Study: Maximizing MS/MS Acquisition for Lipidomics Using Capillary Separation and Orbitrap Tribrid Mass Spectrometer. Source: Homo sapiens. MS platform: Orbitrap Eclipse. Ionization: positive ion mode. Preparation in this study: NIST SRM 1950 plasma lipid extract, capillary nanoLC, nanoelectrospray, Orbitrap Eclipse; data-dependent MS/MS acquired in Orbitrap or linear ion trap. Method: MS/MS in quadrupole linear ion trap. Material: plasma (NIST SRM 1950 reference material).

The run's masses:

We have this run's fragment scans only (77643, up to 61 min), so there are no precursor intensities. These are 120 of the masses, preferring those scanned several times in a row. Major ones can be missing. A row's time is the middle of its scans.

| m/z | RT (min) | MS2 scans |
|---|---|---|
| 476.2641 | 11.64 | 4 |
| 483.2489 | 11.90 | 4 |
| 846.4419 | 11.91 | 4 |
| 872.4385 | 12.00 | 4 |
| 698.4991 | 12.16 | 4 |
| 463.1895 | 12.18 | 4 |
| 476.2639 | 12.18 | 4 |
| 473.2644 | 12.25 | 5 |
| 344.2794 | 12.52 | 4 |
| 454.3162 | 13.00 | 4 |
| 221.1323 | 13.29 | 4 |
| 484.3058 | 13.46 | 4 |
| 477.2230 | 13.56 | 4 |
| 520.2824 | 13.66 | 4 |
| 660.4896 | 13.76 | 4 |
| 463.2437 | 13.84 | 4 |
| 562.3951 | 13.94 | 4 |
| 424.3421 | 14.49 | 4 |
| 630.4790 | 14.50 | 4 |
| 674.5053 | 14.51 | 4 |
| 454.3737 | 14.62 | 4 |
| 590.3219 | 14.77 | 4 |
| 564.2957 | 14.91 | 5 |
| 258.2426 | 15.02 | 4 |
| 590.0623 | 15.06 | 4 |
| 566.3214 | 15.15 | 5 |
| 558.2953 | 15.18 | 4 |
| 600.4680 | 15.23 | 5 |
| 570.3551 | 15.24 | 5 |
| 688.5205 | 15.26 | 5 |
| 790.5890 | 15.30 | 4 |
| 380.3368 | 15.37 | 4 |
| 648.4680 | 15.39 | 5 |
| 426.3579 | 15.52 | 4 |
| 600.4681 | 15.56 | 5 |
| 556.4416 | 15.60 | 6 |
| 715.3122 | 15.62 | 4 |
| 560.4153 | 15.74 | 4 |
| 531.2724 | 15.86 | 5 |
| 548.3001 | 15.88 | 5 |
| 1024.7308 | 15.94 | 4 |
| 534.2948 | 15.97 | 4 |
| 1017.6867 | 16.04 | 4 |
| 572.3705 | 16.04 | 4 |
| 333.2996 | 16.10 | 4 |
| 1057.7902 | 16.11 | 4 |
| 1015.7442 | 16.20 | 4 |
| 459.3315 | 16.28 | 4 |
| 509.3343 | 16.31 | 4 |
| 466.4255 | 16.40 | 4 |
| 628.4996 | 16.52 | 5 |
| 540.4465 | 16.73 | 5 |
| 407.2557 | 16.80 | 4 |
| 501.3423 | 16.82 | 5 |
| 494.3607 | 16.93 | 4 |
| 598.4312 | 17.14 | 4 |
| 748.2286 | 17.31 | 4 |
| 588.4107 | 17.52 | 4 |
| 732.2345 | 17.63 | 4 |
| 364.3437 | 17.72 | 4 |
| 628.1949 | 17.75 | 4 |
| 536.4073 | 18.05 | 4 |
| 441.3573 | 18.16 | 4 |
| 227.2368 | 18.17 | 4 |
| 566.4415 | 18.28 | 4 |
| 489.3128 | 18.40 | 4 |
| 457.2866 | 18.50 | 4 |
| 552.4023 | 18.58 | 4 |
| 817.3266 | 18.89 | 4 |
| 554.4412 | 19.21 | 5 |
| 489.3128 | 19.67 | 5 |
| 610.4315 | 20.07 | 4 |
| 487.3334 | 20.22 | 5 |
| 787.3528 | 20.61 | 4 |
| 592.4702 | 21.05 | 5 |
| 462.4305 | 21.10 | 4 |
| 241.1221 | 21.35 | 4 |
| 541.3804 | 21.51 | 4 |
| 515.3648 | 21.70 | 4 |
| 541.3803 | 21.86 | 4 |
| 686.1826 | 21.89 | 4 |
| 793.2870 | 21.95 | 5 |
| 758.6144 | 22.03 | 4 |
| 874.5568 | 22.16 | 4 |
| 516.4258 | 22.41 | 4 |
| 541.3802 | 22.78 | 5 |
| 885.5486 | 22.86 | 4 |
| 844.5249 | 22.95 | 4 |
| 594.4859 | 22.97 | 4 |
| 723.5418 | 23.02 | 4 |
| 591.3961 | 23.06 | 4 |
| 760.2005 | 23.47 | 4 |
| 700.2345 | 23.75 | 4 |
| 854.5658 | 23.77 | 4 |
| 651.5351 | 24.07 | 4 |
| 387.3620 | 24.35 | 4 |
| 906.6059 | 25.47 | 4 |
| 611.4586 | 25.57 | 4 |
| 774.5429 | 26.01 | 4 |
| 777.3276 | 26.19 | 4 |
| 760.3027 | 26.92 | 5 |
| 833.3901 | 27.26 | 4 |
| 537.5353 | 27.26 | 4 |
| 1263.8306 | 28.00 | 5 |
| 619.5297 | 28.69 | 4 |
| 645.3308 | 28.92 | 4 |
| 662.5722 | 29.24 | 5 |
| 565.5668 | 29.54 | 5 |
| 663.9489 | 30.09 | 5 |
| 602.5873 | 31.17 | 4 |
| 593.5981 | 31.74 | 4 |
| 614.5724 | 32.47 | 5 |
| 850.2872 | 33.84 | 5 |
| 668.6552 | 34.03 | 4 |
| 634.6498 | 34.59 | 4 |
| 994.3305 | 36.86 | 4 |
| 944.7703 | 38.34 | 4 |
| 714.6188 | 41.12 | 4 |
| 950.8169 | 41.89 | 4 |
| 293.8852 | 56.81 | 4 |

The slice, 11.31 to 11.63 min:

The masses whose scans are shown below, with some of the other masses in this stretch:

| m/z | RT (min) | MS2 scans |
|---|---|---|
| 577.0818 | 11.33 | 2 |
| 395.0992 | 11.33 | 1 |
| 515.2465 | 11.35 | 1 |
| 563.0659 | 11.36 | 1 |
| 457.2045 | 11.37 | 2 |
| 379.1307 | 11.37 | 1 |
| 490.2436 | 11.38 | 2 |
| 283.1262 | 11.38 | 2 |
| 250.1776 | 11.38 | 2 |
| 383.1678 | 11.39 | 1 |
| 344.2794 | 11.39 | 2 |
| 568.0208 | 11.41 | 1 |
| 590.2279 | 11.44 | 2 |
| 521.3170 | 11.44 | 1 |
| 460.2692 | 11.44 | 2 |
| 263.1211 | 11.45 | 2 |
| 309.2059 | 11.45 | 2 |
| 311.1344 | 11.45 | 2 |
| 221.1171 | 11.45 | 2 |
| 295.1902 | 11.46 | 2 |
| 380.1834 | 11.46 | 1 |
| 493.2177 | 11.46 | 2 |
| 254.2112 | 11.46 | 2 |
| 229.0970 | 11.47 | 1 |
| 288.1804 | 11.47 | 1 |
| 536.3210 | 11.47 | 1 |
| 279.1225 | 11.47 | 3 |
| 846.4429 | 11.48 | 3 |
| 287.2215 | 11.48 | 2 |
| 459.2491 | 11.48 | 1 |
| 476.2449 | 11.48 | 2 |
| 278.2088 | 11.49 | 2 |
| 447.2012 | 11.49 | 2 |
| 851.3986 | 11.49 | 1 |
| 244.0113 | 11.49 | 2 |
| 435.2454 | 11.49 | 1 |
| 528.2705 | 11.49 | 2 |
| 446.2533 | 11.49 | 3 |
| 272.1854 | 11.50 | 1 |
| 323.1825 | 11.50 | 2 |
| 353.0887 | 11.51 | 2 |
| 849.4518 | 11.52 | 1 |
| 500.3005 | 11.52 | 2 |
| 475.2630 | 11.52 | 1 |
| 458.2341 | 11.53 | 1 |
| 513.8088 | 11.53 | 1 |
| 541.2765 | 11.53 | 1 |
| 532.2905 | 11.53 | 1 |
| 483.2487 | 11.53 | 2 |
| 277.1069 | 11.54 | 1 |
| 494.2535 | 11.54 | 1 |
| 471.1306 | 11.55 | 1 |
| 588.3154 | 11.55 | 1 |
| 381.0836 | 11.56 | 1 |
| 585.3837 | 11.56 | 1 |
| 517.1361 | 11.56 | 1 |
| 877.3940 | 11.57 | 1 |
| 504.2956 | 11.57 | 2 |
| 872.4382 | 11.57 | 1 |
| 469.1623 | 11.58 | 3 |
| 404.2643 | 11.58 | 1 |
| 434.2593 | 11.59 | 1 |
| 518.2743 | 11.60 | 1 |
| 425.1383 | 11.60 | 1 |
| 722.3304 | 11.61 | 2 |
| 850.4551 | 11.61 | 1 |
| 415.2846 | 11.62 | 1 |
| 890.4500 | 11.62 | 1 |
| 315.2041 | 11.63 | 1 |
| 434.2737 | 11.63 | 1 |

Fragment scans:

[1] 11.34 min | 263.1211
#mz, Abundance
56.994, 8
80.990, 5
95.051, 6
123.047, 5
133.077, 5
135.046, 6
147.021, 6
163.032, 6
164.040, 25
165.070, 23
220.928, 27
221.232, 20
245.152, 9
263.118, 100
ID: No confident match or formula.

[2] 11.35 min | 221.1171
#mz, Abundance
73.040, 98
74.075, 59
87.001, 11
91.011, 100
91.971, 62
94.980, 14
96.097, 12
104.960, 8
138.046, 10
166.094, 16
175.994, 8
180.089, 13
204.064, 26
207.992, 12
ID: No confident match or formula.

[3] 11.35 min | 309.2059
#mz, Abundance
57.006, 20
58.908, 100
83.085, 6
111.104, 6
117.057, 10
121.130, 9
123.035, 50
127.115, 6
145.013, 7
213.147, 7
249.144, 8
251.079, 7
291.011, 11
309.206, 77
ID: Not annotated.

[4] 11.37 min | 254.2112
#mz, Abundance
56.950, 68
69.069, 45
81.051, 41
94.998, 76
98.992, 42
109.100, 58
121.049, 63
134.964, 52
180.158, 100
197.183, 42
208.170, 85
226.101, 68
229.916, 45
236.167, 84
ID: Tentative composition C15H28NO2+. This scan alone may not settle the call.

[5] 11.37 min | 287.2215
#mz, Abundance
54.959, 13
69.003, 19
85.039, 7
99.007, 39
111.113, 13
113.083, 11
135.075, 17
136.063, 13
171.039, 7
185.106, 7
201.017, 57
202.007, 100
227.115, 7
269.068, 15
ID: Tentative composition C16H31O4+. This scan alone may not settle the call. Some main peaks are unassigned, so the spectrum may be mixed.

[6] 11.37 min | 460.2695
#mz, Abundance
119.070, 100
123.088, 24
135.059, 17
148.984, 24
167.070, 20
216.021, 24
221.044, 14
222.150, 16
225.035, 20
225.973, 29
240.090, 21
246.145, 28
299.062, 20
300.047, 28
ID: Tentative composition C26H38NO6+.

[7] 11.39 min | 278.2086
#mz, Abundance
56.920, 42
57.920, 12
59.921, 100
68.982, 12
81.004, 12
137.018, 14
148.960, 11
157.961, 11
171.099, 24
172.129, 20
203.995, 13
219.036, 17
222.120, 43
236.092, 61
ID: Not annotated.

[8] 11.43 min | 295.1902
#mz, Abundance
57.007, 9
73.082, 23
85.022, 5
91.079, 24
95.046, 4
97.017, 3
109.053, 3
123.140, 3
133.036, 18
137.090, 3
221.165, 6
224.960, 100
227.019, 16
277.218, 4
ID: Likely siloxane background ion. This scan alone may not settle the call. Estimated probability 0.93.

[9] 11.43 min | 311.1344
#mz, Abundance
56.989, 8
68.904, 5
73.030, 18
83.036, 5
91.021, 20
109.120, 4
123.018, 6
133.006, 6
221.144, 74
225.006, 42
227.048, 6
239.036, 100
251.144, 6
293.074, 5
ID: Likely siloxane background ion. This scan alone may not settle the call. Estimated probability 0.93.

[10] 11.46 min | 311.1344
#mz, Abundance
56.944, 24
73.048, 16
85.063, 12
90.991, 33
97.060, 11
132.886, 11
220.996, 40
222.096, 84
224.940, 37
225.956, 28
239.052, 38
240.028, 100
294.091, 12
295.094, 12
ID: Likely siloxane background ion. This scan alone may not settle the call. Estimated probability 0.93.

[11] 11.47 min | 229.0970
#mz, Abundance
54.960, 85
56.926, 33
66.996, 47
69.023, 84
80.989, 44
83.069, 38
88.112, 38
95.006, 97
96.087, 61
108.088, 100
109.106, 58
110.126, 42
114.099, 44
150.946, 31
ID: Not annotated.

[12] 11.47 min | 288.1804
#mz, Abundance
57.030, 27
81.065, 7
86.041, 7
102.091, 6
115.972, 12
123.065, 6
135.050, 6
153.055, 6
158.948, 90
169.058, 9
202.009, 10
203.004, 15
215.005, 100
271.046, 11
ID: No confident match or formula.

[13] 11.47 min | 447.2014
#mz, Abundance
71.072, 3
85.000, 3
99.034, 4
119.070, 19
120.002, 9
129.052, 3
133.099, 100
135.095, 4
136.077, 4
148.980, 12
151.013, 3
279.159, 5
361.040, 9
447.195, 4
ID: Tentative composition C24H31O8+. This scan alone may not settle the call. Some main peaks are unassigned, so the spectrum may be mixed.

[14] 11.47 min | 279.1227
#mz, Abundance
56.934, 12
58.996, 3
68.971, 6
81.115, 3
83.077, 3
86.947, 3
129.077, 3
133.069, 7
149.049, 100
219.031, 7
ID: The ion is C15H19O5+. This scan alone may not settle the call. Some main peaks are unassigned, so the spectrum may be mixed.

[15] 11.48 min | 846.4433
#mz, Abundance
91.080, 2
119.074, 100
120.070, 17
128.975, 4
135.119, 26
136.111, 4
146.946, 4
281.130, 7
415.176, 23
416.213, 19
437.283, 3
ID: Tentative composition C48H64NO12+. This ion alone may not settle the call.

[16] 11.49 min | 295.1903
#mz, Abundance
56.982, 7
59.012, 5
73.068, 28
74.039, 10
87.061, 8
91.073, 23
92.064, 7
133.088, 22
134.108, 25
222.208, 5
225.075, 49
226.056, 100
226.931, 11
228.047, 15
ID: Tentative composition C17H27O4+. Some main peaks are unassigned, so the spectrum may be mixed.

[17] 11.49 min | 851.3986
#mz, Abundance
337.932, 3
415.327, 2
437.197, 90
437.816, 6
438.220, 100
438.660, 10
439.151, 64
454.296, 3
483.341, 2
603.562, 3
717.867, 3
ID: Tentative composition C48H60NaO12+. This scan alone may not settle the call. Estimated probability 0.76.
Peak assignments:
- 438.220 C21H35NaO8+•
- 437.197 C17H34NaO11+

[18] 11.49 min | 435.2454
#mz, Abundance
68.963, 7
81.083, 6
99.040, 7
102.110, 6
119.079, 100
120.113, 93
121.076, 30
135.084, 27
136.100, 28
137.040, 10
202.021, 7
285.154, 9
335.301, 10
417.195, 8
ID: Not annotated.

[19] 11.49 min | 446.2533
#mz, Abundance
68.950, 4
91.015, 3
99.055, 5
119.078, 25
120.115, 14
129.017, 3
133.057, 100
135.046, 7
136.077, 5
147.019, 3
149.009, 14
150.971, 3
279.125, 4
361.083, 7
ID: The ion is C25H36NO6+. This scan alone may not settle the call.

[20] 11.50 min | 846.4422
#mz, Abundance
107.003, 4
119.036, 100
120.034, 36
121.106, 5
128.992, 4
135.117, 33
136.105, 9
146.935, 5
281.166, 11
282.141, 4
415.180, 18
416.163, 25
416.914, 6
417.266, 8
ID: Tentative composition C48H64NO12+. This ion alone may not settle the call. Estimated probability 0.74.
Peak assignments:
- 416.163 C29H22NO2+
- 415.180 C16H31O12+
- 135.117 C10H15+
- 119.036 C7H5NO+•

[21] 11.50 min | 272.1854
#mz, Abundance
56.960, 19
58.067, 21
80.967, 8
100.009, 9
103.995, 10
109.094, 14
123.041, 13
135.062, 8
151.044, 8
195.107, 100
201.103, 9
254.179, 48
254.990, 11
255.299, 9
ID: Tentative composition C14H26NO4+. This scan alone may not settle the call. Some main peaks are unassigned, so the spectrum may be mixed.

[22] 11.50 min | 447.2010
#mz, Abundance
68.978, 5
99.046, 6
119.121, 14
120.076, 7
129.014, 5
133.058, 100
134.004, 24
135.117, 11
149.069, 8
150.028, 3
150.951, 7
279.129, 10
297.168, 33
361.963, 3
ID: Tentative composition C24H31O8+. This scan alone may not settle the call. Some main peaks are unassigned, so the spectrum may be mixed.

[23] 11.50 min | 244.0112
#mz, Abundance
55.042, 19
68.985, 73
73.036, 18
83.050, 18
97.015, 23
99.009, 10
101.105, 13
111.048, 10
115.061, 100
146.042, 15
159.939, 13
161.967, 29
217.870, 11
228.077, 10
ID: Unknown.

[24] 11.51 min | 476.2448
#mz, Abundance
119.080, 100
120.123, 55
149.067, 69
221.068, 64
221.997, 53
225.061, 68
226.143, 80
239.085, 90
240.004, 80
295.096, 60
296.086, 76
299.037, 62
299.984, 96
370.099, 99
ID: Likely siloxane background ion. This scan alone may not settle the call. Estimated probability 0.93.

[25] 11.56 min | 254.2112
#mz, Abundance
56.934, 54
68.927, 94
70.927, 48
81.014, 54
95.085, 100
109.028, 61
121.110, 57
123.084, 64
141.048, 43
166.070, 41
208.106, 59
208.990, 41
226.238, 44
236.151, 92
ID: Tentative composition C15H28NO2+.

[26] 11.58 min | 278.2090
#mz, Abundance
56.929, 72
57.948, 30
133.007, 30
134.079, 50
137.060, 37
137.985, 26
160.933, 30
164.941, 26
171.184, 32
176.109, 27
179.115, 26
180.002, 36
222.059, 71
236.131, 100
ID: No annotation.

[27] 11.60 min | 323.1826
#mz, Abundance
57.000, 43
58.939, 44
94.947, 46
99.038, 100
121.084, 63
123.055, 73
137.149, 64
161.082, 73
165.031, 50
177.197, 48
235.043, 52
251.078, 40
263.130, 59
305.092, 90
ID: Tentative composition C16H28NaO5+. This ion alone may not settle the call.

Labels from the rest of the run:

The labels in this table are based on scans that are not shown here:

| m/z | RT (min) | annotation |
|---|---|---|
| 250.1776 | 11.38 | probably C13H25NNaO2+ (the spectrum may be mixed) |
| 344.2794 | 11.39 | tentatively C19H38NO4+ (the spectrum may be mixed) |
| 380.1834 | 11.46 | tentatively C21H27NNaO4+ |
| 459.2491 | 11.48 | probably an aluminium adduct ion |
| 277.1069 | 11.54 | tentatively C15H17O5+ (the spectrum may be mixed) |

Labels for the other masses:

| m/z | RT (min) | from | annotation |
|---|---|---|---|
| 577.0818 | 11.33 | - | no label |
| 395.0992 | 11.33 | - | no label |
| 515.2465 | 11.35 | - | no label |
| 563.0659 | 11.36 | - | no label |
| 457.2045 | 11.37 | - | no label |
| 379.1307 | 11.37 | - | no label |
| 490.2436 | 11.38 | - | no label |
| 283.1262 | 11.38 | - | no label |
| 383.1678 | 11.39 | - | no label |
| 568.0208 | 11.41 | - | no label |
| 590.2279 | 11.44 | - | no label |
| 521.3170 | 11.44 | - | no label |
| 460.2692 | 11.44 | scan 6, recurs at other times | tentatively C26H38NO6+ (perhaps background, or a peak's tail) |
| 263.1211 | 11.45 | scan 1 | no label |
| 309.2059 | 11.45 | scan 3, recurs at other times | no label (perhaps background, or a peak's tail) |
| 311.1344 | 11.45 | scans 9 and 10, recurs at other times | probably a siloxane background ion (perhaps background, or a peak's tail) |
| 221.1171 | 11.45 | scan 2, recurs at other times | no label (perhaps background, or a peak's tail) |
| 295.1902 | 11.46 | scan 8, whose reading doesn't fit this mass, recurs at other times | no label (perhaps background, or a peak's tail) |
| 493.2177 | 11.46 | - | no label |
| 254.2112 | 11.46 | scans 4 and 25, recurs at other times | tentatively C15H28NO2+ (perhaps background, or a peak's tail) |
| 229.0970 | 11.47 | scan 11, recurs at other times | no label (perhaps background, or a peak's tail) |
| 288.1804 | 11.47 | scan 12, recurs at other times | no label (perhaps background, or a peak's tail) |
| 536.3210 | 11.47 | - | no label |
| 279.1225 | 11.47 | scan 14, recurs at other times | probably C15H19O5+ (the spectrum may be mixed) (perhaps background, or a peak's tail) |
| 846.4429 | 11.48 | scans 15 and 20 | tentatively C48H64NO12+ |
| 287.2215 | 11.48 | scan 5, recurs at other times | tentatively C16H31O4+ (the spectrum may be mixed) (perhaps background, or a peak's tail) |
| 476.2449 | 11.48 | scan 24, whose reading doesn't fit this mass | no label |
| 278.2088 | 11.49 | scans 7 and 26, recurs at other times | no label (perhaps background, or a peak's tail) |
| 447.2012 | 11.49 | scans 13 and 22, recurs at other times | tentatively C24H31O8+ (the spectrum may be mixed) (perhaps background, or a peak's tail) |
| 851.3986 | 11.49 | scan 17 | tentatively C48H60NaO12+ |
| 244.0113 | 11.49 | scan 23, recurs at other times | no label (perhaps background, or a peak's tail) |
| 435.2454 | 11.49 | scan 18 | no label |
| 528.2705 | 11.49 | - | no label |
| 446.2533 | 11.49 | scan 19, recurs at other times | probably C25H36NO6+ (perhaps background, or a peak's tail) |
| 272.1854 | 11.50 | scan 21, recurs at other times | tentatively C14H26NO4+ (the spectrum may be mixed) (perhaps background, or a peak's tail) |
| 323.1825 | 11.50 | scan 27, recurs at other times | tentatively C16H28NaO5+ (perhaps background, or a peak's tail) |
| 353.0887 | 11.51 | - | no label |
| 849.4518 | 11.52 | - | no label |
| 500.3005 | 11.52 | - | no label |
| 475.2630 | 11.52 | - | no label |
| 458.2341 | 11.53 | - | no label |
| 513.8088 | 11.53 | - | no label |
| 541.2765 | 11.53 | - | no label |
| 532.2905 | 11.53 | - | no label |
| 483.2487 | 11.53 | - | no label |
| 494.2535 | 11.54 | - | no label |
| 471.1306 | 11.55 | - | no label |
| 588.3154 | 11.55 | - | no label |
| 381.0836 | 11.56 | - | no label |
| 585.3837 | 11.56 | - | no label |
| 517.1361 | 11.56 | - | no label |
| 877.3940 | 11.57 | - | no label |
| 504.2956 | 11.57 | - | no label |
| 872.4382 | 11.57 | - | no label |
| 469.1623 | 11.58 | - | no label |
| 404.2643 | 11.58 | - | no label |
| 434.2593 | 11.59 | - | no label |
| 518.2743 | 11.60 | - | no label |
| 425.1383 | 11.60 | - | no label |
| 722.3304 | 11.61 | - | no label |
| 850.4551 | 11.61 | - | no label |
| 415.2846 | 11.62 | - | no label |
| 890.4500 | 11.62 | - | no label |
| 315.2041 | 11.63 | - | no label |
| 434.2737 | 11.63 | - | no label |